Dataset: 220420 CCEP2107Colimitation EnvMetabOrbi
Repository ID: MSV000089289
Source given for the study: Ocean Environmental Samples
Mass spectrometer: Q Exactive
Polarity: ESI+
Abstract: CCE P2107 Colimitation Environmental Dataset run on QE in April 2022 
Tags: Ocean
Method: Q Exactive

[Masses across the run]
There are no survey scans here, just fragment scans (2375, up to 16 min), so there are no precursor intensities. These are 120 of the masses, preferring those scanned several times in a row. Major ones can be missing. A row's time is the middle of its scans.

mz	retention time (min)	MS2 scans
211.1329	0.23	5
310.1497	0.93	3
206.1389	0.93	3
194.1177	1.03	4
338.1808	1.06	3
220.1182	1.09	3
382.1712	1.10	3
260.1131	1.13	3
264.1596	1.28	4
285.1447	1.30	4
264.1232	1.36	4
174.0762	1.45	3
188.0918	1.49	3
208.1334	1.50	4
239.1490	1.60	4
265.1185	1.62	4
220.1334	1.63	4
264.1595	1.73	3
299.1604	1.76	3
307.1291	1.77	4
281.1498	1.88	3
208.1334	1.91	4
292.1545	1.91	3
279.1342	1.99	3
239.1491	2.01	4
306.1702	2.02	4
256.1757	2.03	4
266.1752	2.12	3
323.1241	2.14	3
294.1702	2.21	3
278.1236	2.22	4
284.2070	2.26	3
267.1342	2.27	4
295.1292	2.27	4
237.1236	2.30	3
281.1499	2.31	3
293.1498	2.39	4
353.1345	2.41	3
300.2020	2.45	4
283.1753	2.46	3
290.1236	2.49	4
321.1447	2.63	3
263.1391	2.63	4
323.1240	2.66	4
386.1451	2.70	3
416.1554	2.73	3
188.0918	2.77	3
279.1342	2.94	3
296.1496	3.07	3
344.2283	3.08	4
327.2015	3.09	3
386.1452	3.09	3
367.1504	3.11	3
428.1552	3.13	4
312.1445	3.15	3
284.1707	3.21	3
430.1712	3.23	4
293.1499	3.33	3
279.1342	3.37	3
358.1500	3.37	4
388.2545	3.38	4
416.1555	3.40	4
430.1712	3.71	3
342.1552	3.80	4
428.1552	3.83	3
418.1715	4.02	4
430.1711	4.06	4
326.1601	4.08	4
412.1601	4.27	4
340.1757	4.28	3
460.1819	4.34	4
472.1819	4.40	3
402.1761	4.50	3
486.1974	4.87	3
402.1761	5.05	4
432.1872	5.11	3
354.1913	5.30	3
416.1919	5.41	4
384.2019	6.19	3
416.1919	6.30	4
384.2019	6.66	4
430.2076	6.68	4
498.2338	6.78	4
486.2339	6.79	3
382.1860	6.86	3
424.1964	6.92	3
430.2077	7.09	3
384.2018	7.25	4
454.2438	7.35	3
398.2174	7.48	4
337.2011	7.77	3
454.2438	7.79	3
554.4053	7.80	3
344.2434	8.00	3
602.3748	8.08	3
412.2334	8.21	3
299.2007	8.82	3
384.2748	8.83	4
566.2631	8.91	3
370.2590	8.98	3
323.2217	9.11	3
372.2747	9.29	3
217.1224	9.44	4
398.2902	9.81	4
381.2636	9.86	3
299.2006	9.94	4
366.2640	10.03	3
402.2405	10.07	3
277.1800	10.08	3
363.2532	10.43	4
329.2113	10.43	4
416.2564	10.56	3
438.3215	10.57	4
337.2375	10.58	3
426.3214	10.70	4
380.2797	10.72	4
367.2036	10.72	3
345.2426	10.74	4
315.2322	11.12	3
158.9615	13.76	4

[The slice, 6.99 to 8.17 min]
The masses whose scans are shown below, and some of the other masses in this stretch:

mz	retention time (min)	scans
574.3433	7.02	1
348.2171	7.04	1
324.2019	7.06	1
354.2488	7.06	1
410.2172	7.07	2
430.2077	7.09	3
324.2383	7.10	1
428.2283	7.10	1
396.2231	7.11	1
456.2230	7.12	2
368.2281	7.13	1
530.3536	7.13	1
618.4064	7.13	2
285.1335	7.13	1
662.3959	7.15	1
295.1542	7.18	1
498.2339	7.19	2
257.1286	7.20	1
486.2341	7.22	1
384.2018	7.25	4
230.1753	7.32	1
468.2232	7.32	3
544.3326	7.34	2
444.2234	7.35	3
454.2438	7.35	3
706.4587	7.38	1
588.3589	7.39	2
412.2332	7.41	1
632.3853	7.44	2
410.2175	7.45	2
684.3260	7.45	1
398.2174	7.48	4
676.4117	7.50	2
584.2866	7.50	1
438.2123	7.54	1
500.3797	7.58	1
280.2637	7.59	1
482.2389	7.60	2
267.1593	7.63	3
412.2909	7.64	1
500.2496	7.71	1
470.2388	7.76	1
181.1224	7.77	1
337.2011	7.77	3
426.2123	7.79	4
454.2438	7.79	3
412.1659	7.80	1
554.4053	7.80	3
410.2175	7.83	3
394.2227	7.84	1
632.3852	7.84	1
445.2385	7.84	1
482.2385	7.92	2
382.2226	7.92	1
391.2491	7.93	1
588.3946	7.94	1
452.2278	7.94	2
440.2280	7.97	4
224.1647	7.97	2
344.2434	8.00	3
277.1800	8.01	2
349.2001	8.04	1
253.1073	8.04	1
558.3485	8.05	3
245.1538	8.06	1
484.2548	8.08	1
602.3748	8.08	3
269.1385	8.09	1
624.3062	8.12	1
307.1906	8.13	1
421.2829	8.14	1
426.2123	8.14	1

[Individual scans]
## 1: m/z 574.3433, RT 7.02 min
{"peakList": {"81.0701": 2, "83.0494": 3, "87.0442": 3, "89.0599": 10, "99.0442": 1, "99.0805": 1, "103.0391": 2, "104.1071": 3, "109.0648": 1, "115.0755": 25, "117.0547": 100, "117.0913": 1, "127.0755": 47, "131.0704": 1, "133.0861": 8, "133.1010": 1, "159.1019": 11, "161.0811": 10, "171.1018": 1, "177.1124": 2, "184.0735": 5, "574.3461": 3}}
C25H52NO13+; most likely C25H48O13 as [M+NH4]+. No structure assigned. Confidence 0.94.
Fragment ions:
89.0599 C4H9O2+
115.0755 C6H11O2+
117.0547 C5H9O3+
127.0755 C7H11O2+
133.0861 C6H13O3+
159.1019 C8H15O3+
161.0811 C7H13O4+
574.3461 C25H52NO13+ (precursor)
Ranked candidates:
C=COCCOCCOCCOCCOCCOCCOCCOCCOCCOCCOCC(=O)OC as [M+NH4]+, p=0.42
CCCC(=O)OCCOCCOCCOCCOCCOCCOCCOCCOCCOCC(=O)OC as [M+NH4]+, p=0.08
C=COCCOCCOCCOCCOCCOCCOCCOCCOCCOCCOCCC(=O)O as [M+NH4]+, p=0.08
COC(=O)COCCOCCOCCOCCOCCOCCOCCOCCOCC(=O)OC(C)(C)C as [M+NH4]+, p=0.04
COC(=O)COCCOCCOCCOCCOCCOCCOCCOCCOCCOCCOCCN as [M+H]+, p=0.04
something else, p=0.34

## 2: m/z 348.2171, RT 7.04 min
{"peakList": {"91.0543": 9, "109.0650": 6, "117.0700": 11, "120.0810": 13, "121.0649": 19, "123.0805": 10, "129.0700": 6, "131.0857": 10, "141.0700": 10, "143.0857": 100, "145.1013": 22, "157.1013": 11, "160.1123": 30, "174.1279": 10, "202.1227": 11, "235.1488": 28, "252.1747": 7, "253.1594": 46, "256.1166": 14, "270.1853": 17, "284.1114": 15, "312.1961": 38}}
Composition C20H30NO4+; not identified further. Confidence 1.00.
Fragment ions:
91.0543 C7H7+
109.0650 C7H9O+
117.0700 C9H9+
120.0810 C8H10N+
121.0649 C8H9O+
123.0805 C8H11O+
129.0700 C10H9+
131.0857 C10H11+
141.0700 C11H9+
143.0857 C11H11+
145.1013 C11H13+
157.1013 C12H13+
160.1123 C11H14N+
174.1279 C12H16N+
202.1227 C13H16NO+
235.1488 C18H19+
252.1747 C18H22N+
253.1594 C18H21O+
270.1853 C18H24NO+ loss of C2H6O3
312.1961 C20H26NO2+ loss of 2 H2O

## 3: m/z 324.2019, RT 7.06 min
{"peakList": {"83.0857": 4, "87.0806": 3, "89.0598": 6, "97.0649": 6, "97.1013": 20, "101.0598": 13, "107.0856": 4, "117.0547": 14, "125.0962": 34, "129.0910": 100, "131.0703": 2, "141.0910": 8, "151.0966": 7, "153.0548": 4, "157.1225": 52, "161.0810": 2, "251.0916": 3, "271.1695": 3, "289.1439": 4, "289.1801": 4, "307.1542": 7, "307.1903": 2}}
C14H30NO7+; most likely C14H26O7 as [M+NH4]+. No structure assigned. Confidence 0.90.
Fragment ions:
83.0857 C6H11+
89.0598 C4H9O2+
97.0649 C6H9O+
97.1013 C7H13+
101.0598 C5H9O2+
117.0547 C5H9O3+
125.0962 C8H13O+
129.0910 C7H13O2+
141.0910 C8H13O2+
151.0966 C6H15O4+
157.1225 C9H17O2+

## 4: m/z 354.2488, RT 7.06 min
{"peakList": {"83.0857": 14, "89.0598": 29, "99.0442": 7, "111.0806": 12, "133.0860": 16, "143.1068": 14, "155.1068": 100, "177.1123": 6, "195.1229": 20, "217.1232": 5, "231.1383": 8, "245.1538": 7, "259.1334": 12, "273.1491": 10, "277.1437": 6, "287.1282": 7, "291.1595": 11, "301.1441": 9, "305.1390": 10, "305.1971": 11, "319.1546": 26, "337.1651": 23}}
C16H36NO7+; most likely C16H32O7 as [M+NH4]+. No structure assigned. Confidence 0.99.
Fragment ions:
83.0857 C6H11+
89.0598 C4H9O2+
99.0442 C5H7O2+
111.0806 C7H11O+
133.0860 C6H13O3+
143.1068 C8H15O2+
155.1068 C9H15O2+
177.1123 C8H17O4+
195.1229 C8H19O5+
305.1971 C15H29O6+

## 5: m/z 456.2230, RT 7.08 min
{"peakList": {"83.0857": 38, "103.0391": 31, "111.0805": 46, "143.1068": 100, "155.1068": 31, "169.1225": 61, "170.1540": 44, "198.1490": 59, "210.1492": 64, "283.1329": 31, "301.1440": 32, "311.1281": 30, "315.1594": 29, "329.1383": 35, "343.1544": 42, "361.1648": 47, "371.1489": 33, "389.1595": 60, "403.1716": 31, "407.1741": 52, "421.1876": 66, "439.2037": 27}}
Composition C22H34NO9+; not identified further. Confidence 0.99.
Fragment ions:
83.0857 C6H11+
103.0391 C4H7O3+
111.0805 C7H11O+
143.1068 C8H15O2+
155.1068 C9H15O2+
169.1225 C10H17O2+
170.1540 C10H20NO+
198.1490 C11H20NO2+
210.1492 C12H20NO2+
311.1281 C19H19O4+
315.1594 C19H23O4+
329.1383 C19H21O5+
343.1544 C20H23O5+
361.1648 C20H25O6+
371.1489 C21H23O6+
389.1595 C21H25O7+

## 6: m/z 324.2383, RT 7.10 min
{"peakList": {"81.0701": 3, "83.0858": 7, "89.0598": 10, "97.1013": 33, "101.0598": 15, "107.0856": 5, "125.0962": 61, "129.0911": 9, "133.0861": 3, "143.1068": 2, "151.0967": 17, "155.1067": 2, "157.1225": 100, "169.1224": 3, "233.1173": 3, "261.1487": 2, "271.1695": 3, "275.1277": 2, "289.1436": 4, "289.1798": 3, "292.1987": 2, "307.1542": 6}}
C15H34NO6+; most likely C15H30O6 as [M+NH4]+. No structure assigned. Confidence 0.98.
Fragment ions:
83.0858 C6H11+
89.0598 C4H9O2+
97.1013 C7H13+
101.0598 C5H9O2+
107.0856 C8H11+
125.0962 C8H13O+
129.0911 C7H13O2+
151.0967 C6H15O4+
157.1225 C9H17O2+

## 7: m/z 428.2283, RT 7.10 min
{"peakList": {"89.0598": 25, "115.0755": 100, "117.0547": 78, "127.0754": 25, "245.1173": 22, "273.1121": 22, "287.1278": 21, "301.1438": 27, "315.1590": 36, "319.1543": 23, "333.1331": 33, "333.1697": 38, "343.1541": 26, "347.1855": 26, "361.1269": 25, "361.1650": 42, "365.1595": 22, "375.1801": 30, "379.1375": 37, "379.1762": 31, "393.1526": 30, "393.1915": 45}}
C21H34NO8+; most likely C21H30O8 as [M+NH4]+. No structure assigned. Confidence 0.97.
Fragment ions:
89.0598 C4H9O2+
115.0755 C6H11O2+
117.0547 C5H9O3+
127.0754 C7H11O2+
301.1438 C18H21O4+
315.1590 C19H23O4+
319.1543 C18H23O5+
333.1331 C18H21O6+
333.1697 C19H25O5+
343.1541 C20H23O5+
347.1855 C20H27O5+
361.1650 C20H25O6+
365.1595 C19H25O7+
375.1801 C21H27O6+ loss of 2 H2O + NH3
379.1762 C20H27O7+
393.1915 C21H29O7+ loss of H2O + NH3

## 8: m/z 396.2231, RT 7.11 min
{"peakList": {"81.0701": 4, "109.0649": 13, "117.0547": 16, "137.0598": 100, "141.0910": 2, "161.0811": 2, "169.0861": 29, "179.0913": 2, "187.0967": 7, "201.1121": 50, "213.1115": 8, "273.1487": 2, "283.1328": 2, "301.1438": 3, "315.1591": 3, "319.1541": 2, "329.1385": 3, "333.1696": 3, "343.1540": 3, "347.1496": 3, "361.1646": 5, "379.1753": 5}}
C17H34NO9+; most likely C17H30O9 as [M+NH4]+. No structure assigned. Confidence 0.91.
Fragment ions:
109.0649 C7H9O+
117.0547 C5H9O3+
137.0598 C8H9O2+
169.0861 C9H13O3+
187.0967 C9H15O4+
201.1121 C10H17O4+
213.1115 C11H17O4+

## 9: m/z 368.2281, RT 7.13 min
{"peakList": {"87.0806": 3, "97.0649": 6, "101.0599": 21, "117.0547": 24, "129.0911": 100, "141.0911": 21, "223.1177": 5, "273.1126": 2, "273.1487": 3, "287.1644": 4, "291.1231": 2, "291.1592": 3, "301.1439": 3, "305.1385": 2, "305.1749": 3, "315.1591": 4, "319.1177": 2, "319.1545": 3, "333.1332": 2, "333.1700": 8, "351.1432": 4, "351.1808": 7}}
C16H34NO8+; most likely C16H30O8 as [M+NH4]+. No structure assigned. Confidence 0.93.
Fragment ions:
97.0649 C6H9O+
101.0599 C5H9O2+
117.0547 C5H9O3+
129.0911 C7H13O2+
141.0911 C8H13O2+
223.1177 C9H19O6+

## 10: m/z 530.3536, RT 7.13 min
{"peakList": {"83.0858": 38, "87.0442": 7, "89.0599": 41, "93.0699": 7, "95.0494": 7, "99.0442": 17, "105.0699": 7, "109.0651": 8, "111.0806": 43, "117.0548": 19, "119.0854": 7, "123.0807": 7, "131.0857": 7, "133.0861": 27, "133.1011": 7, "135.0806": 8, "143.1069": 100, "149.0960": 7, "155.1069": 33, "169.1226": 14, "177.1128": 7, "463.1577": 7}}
C24H52NO11+; most likely C24H48O11 as [M+NH4]+. No structure assigned. Confidence 0.93.
Fragment ions:
83.0858 C6H11+
87.0442 C4H7O2+
89.0599 C4H9O2+
93.0699 C7H9+
95.0494 C6H7O+
99.0442 C5H7O2+
105.0699 C8H9+
109.0651 C7H9O+
111.0806 C7H11O+
117.0548 C5H9O3+
119.0854 C9H11+
123.0807 C8H11O+
131.0857 C10H11+
133.0861 C6H13O3+
133.1011 C10H13+
135.0806 C9H11O+
143.1069 C8H15O2+
149.0960 C10H13O+
155.1069 C9H15O2+
169.1226 C10H17O2+
177.1128 C8H17O4+

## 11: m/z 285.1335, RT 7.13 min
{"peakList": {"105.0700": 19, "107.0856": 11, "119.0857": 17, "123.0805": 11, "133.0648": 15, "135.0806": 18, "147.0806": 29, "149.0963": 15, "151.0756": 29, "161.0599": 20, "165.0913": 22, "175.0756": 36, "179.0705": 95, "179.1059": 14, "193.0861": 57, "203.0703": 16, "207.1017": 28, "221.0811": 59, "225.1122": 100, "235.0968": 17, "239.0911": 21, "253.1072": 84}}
C14H21O6+; most likely C14H20O6 as [M+H]+. No structure assigned. Confidence 0.99.
Fragment ions:
105.0700 C8H9+
107.0856 C8H11+
119.0857 C9H11+
123.0805 C8H11O+
133.0648 C9H9O+
135.0806 C9H11O+
147.0806 C10H11O+
149.0963 C10H13O+
151.0756 C9H11O2+
165.0913 C10H13O2+
175.0756 C11H11O2+
179.0705 C10H11O3+
179.1059 C11H15O2+
193.0861 C11H13O3+ loss of C3H8O3
203.0703 C12H11O3+
207.1017 C12H15O3+ loss of C2H6O3
221.0811 C12H13O4+
225.1122 C12H17O4+ loss of C2H4O2
235.0968 C13H15O4+
239.0911 C12H15O5+ loss of C2H6O
253.1072 C13H17O5+ loss of CH4O

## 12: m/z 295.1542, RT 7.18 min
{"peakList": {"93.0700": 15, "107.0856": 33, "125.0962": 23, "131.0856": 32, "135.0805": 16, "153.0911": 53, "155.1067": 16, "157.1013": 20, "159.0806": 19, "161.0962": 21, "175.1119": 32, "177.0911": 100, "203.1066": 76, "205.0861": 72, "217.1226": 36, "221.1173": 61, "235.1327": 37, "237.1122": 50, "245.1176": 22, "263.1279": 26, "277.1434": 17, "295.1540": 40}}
Composition C16H23O5+; not identified further. Confidence 0.99.
Fragment ions:
93.0700 C7H9+
107.0856 C8H11+
125.0962 C8H13O+
131.0856 C10H11+
135.0805 C9H11O+
153.0911 C9H13O2+
155.1067 C9H15O2+
157.1013 C12H13+
159.0806 C11H11O+
161.0962 C11H13O+
175.1119 C12H15O+
177.0911 C11H13O2+
203.1066 C13H15O2+ loss of C3H8O3
205.0861 C12H13O3+ loss of C4H10O2
217.1226 C14H17O2+ loss of C2H6O3
221.1173 C13H17O3+ loss of C3H6O2
235.1327 C14H19O3+ loss of C2H4O2
237.1122 C13H17O4+ loss of C3H6O
245.1176 C15H17O3+
263.1279 C15H19O4+ loss of CH4O
277.1434 C16H21O4+ loss of H2O
295.1540 C16H23O5+ (precursor)

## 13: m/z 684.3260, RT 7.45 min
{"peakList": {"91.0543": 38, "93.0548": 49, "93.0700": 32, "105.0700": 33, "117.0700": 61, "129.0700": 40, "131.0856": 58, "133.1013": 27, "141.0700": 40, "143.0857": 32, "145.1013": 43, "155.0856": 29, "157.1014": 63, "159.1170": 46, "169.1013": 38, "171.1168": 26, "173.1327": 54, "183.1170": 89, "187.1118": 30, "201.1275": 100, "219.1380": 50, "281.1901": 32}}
Small ions: 173.1327 C13H17+, 171.1168 C13H15+, 169.1013 C13H13+, 159.1170 C12H15+, 157.1014 C12H13+, 155.0856 C12H11+, 145.1013 C11H13+, 143.0857 C11H11+, 141.0700 C11H9+, 133.1013 C10H13+, 131.0856 C10H11+, 129.0700 C10H9+, 117.0700 C9H9+, 105.0700 C8H9+, 93.0700 C7H9+, 93.0548 C3H9O3+, 91.0543 C7H7+. Commonly read as 91.0543 (benzyl or tropylium), though other structures fit. Formula candidates: C37H47N3NaO8+, score 0.10. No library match.

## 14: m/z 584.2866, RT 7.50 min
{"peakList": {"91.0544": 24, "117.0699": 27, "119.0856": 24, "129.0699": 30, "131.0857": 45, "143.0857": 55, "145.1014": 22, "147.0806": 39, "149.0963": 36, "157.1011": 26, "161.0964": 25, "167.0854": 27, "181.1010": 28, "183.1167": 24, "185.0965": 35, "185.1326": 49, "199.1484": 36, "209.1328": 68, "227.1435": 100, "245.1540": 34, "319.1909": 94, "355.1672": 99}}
Small ions: 157.1011 C12H13+, 149.0963 C10H13O+, 145.1014 C11H13+, 143.0857 C11H11+, 131.0857 C10H11+, 129.0699 C10H9+, 119.0856 C9H11+, 117.0699 C9H9+, 91.0544 C7H7+. Commonly read as 91.0544 (benzyl or tropylium), though other structures fit. No confident formula. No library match.

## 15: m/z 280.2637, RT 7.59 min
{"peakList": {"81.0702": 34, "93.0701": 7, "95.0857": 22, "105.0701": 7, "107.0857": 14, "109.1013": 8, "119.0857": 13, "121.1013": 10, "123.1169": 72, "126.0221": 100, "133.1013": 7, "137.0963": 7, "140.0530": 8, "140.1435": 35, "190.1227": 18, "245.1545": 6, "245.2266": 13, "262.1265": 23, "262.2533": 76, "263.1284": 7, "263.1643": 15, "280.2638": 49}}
Composition C18H34NO+; not identified further. Confidence 1.00.
Fragment ions:
81.0702 C6H9+
93.0701 C7H9+
95.0857 C7H11+
105.0701 C8H9+
107.0857 C8H11+
109.1013 C8H13+
119.0857 C9H11+
121.1013 C9H13+
123.1169 C9H15+
133.1013 C10H13+
137.0963 C9H13O+
140.1435 C9H18N+
245.2266 C18H29+ loss of H2O + NH3
262.2533 C18H32N+ loss of H2O
280.2638 C18H34NO+ (precursor)

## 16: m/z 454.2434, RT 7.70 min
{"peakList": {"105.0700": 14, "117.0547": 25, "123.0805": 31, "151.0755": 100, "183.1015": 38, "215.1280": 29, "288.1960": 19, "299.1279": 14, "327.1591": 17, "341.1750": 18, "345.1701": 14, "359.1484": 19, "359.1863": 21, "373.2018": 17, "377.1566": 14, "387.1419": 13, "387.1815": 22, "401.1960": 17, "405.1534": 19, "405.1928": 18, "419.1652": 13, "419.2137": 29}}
C23H36NO8+; most likely C23H32O8 as [M+NH4]+. No structure assigned. Confidence 0.97.
Fragment ions:
105.0700 C8H9+
117.0547 C5H9O3+
123.0805 C8H11O+
151.0755 C9H11O2+
183.1015 C10H15O3+
215.1280 C11H19O4+
288.1960 C18H26NO2+
327.1591 C20H23O4+
341.1750 C21H25O4+
345.1701 C20H25O5+
359.1484 C20H23O6+
359.1863 C21H27O5+
373.2018 C22H29O5+
387.1815 C22H27O6+
401.1960 C23H29O6+ loss of 2 H2O + NH3

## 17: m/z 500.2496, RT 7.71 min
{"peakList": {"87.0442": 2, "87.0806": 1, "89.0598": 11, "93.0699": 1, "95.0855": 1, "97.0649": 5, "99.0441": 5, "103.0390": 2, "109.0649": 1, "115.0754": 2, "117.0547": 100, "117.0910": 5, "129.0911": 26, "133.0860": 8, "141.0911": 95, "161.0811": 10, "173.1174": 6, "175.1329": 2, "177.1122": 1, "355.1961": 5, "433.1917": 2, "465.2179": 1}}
Composition C24H38NO10+; not identified further. This ion alone may not settle the call. Confidence 0.93.
Fragment ions:
89.0598 C4H9O2+
97.0649 C6H9O+
99.0441 C5H7O2+
117.0547 C5H9O3+
117.0910 C6H13O2+
129.0911 C7H13O2+
133.0860 C6H13O3+
141.0911 C8H13O2+
161.0811 C7H13O4+
173.1174 C9H17O3+
355.1961 C15H31O9+

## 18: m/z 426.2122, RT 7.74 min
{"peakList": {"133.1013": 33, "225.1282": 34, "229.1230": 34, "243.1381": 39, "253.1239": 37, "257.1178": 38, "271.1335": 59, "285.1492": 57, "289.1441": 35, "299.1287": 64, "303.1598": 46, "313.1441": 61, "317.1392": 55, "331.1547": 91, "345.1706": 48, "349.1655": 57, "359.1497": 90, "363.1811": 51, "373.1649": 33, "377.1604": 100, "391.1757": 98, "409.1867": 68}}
C21H32NO8+; most likely C21H28O8 as [M+NH4]+. No structure assigned. Confidence 0.97.
Fragment ions:
133.1013 C10H13+
225.1282 C16H17O+
229.1230 C15H17O2+
243.1381 C16H19O2+
285.1492 C18H21O3+
289.1441 C17H21O4+
299.1287 C18H19O4+
303.1598 C18H23O4+
313.1441 C19H21O4+
317.1392 C18H21O5+
331.1547 C19H23O5+
345.1706 C20H25O5+
349.1655 C19H25O6+ loss of C2H7NO2
359.1497 C20H23O6+
363.1811 C20H27O6+ loss of CH5NO2
373.1649 C21H25O6+ loss of 2 H2O + NH3
377.1604 C20H25O7+
391.1757 C21H27O7+ loss of H2O + NH3
409.1867 C21H29O8+ loss of NH3

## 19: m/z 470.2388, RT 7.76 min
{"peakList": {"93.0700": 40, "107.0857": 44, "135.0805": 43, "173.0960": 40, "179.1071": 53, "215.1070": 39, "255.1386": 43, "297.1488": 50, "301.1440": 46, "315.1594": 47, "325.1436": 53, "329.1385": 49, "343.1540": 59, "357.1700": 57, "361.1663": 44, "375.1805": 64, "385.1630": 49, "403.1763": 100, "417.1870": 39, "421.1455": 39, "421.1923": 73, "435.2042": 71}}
C23H36NO9+; most likely C23H32O9 as [M+NH4]+. No structure assigned. Confidence 0.95.
Fragment ions:
93.0700 C7H9+
107.0857 C8H11+
135.0805 C9H11O+
173.0960 C12H13O+
179.1071 C11H15O2+
215.1070 C14H15O2+
255.1386 C17H19O2+
325.1436 C20H21O4+
343.1540 C20H23O5+
357.1700 C21H25O5+
375.1805 C21H27O6+
403.1763 C22H27O7+

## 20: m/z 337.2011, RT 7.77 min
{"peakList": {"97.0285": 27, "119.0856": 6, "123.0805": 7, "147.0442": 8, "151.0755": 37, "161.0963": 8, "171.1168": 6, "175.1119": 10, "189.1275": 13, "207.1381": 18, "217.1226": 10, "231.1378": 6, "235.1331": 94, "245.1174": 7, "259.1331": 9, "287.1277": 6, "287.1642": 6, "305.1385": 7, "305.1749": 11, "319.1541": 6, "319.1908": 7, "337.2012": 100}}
Composition C19H29O5+; not identified further. Confidence 0.99.
Fragment ions:
97.0285 C5H5O2+
119.0856 C9H11+
123.0805 C8H11O+
147.0442 C9H7O2+
151.0755 C9H11O2+
161.0963 C11H13O+
171.1168 C13H15+
175.1119 C12H15O+
189.1275 C13H17O+
207.1381 C13H19O2+
217.1226 C14H17O2+
231.1378 C15H19O2+
235.1331 C14H19O3+
259.1331 C16H19O3+
287.1642 C18H23O3+
305.1749 C18H25O4+ loss of CH4O
319.1908 C19H27O4+ loss of H2O
337.2012 C19H29O5+ (precursor)

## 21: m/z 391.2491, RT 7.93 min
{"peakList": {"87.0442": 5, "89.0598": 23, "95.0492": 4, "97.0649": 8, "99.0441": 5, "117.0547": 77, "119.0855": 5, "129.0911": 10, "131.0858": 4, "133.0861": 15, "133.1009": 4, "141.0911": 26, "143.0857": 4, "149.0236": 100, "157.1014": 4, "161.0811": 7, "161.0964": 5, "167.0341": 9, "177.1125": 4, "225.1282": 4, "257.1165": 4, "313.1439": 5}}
Small ions: 161.0811 C7H13O4+, 141.0911 C8H13O2+, 133.0861 C6H13O3+, 129.0911 C7H13O2+, 117.0547 C5H9O3+, 97.0649 C6H9O+, 89.0598 C4H9O2+. Commonly read as 133.0861 (polyethylene glycol unit), 89.0598 (polyethylene glycol unit), though other structures fit. Formula candidates: C23H35O5+, score 0.46. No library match.

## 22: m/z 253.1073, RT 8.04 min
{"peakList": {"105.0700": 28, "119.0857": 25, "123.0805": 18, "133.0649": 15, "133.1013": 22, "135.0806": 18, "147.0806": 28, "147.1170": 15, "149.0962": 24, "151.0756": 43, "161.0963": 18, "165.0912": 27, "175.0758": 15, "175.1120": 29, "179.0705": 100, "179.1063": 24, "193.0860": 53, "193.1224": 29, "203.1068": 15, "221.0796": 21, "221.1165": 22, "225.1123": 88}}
Composition C13H17O5+; not identified further. Confidence 1.00.
Fragment ions:
105.0700 C8H9+
119.0857 C9H11+
123.0805 C8H11O+
133.0649 C9H9O+
133.1013 C10H13+
135.0806 C9H11O+
147.0806 C10H11O+
147.1170 C11H15+
149.0962 C10H13O+
151.0756 C9H11O2+
161.0963 C11H13O+ loss of C2H4O4
165.0912 C10H13O2+ loss of C3H4O3
175.0758 C11H11O2+ loss of C2H6O3
175.1120 C12H15O+ loss of CH2O4
179.0705 C10H11O3+ loss of C3H6O2
179.1063 C11H15O2+ loss of C2H2O3
193.0860 C11H13O3+ loss of C2H4O2
225.1123 C12H17O4+ loss of CO

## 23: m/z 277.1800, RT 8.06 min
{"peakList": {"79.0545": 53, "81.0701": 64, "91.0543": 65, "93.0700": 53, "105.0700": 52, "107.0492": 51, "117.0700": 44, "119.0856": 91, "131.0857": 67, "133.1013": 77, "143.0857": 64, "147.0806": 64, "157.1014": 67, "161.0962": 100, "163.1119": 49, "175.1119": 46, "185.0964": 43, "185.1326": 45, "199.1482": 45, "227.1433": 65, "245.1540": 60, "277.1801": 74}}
Composition C17H25O3+; not identified further. Confidence 1.00.
Fragment ions:
79.0545 C6H7+
81.0701 C6H9+
91.0543 C7H7+
93.0700 C7H9+
105.0700 C8H9+
107.0492 C7H7O+
117.0700 C9H9+
119.0856 C9H11+
131.0857 C10H11+
133.1013 C10H13+
143.0857 C11H11+
147.0806 C10H11O+
157.1014 C12H13+
161.0962 C11H13O+
163.1119 C11H15O+
175.1119 C12H15O+
185.1326 C14H17+ loss of C3H8O3
199.1482 C15H19+ loss of C2H6O3
227.1433 C16H19O+
245.1540 C16H21O2+ loss of CH4O
277.1801 C17H25O3+ (precursor)

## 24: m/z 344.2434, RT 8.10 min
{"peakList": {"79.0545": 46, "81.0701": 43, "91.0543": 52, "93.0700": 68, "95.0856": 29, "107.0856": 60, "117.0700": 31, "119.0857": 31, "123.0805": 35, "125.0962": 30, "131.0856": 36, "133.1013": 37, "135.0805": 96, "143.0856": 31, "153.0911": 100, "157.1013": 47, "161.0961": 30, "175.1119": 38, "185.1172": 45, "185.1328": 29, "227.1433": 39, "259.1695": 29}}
Composition C18H34NO5+; not identified further. Confidence 0.97.
Fragment ions:
79.0545 C6H7+
81.0701 C6H9+
91.0543 C7H7+
93.0700 C7H9+
95.0856 C7H11+
107.0856 C8H11+
117.0700 C9H9+
119.0857 C9H11+
123.0805 C8H11O+
125.0962 C8H13O+
131.0856 C10H11+
133.1013 C10H13+
135.0805 C9H11O+
143.0856 C11H11+
153.0911 C9H13O2+
157.1013 C12H13+
161.0961 C11H13O+
175.1119 C12H15O+
185.1172 C10H17O3+
185.1328 C14H17+
227.1433 C16H19O+
259.1695 C17H23O2+

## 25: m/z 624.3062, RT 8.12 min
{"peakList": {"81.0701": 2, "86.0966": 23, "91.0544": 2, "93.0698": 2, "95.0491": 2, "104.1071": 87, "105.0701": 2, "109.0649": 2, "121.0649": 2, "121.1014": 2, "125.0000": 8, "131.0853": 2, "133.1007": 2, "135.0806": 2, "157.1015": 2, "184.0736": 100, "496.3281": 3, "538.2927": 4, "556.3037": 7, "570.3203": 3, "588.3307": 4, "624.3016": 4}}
Small ions: 104.1071 C5H14NO+, 86.0966 C5H12N+. Commonly read as 104.1071 (choline), though other structures fit. No confident formula. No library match.

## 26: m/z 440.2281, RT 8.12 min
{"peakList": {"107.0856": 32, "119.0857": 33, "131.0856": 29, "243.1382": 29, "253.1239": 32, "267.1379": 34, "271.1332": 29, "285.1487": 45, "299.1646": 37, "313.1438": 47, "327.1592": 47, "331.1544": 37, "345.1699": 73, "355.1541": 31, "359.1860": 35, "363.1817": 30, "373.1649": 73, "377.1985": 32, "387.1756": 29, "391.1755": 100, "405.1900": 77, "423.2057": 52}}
C22H34NO8+; most likely C22H30O8 as [M+NH4]+. No structure assigned. Confidence 0.90.
Fragment ions:
107.0856 C8H11+
119.0857 C9H11+
131.0856 C10H11+
243.1382 C16H19O2+
299.1646 C19H23O3+
313.1438 C19H21O4+
327.1592 C20H23O4+
331.1544 C19H23O5+
345.1699 C20H25O5+
355.1541 C21H23O5+
359.1860 C21H27O5+
373.1649 C21H25O6+
391.1755 C21H27O7+
405.1900 C22H29O7+ loss of H2O + NH3

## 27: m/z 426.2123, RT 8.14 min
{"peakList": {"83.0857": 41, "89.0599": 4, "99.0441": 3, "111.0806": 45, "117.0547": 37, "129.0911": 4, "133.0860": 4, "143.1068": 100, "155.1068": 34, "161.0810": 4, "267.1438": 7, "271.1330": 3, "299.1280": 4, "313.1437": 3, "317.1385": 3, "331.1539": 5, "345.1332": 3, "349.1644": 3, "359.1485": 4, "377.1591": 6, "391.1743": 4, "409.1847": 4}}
C21H32NO8+; most likely C21H28O8 as [M+NH4]+. No structure assigned. Confidence 0.86.
Fragment ions:
83.0857 C6H11+
89.0599 C4H9O2+
111.0806 C7H11O+
117.0547 C5H9O3+
129.0911 C7H13O2+
133.0860 C6H13O3+
143.1068 C8H15O2+
155.1068 C9H15O2+
267.1438 C11H23O7+
331.1539 C19H23O5+
377.1591 C20H25O7+

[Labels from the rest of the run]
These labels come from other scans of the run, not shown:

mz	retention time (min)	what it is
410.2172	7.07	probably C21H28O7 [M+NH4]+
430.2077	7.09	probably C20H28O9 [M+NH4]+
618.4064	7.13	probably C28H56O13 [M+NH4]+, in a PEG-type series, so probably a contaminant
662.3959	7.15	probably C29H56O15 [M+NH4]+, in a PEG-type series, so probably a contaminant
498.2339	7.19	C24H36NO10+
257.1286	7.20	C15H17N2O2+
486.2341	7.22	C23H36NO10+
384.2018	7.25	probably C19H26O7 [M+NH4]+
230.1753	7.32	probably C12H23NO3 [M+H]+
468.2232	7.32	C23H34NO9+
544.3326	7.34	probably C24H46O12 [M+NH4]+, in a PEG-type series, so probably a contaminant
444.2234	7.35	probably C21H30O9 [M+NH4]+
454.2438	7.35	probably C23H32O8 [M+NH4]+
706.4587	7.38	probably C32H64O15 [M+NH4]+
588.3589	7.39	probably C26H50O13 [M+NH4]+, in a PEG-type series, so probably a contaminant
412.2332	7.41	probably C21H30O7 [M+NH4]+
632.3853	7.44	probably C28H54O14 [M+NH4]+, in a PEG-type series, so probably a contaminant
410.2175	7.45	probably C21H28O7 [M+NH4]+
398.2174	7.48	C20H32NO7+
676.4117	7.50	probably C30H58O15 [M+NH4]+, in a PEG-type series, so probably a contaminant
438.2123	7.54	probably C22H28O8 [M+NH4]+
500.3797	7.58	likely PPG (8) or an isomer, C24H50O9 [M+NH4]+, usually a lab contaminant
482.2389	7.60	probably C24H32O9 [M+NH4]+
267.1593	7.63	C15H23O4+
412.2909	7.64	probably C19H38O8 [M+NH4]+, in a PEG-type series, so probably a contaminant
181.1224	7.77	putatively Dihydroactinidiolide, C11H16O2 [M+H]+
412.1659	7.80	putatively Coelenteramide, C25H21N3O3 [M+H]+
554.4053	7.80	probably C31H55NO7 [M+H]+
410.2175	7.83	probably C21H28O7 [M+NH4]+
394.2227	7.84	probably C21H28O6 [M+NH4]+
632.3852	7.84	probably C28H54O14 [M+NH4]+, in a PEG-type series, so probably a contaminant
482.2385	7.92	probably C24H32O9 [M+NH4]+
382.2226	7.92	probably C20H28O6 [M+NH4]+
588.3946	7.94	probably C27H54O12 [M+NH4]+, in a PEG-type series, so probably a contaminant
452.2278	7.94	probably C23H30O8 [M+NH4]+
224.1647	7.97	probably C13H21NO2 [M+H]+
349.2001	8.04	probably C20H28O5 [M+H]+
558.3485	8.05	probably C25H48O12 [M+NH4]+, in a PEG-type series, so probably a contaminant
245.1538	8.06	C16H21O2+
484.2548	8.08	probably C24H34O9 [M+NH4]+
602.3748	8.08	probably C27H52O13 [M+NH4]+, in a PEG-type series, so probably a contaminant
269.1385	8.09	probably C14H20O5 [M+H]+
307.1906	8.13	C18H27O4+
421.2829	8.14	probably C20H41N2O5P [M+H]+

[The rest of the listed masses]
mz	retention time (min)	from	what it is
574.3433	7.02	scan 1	probably C25H48O13 [M+NH4]+, in a PEG-type series, so probably a contaminant
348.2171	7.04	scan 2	C20H30NO4+
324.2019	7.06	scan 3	probably C14H26O7 [M+NH4]+, in a PEG-type series, so probably a contaminant
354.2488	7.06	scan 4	probably C16H32O7 [M+NH4]+, in a PEG-type series, so probably a contaminant
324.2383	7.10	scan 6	probably C15H30O6 [M+NH4]+, in a PEG-type series, so probably a contaminant
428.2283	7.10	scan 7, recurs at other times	probably C21H30O8 [M+NH4]+ (perhaps background, or a peak's tail)
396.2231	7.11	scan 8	probably C17H30O9 [M+NH4]+
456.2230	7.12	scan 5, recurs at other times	C22H34NO9+ (perhaps background, or a peak's tail)
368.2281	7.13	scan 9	probably C16H30O8 [M+NH4]+, in a PEG-type series, so probably a contaminant
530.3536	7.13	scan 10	probably C24H48O11 [M+NH4]+, in a PEG-type series, so probably a contaminant
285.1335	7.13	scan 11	probably C14H20O6 [M+H]+
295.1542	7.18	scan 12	C16H23O5+
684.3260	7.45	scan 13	unknown
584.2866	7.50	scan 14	unknown
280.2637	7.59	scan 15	C18H34NO+
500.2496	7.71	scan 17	probably C24H38NO10+
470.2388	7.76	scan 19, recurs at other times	probably C23H32O9 [M+NH4]+ (perhaps background, or a peak's tail)
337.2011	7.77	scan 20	C19H29O5+
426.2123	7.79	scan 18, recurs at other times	probably C21H28O8 [M+NH4]+ (perhaps background, or a peak's tail)
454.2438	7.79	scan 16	probably C23H32O8 [M+NH4]+
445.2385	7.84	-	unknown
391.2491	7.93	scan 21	unknown
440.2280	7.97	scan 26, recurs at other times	probably C22H30O8 [M+NH4]+ (perhaps background, or a peak's tail)
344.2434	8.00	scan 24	C18H34NO5+
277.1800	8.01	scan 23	C17H25O3+
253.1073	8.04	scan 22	C13H17O5+
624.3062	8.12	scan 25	unknown
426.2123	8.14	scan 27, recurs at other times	probably C21H28O8 [M+NH4]+ (perhaps background, or a peak's tail)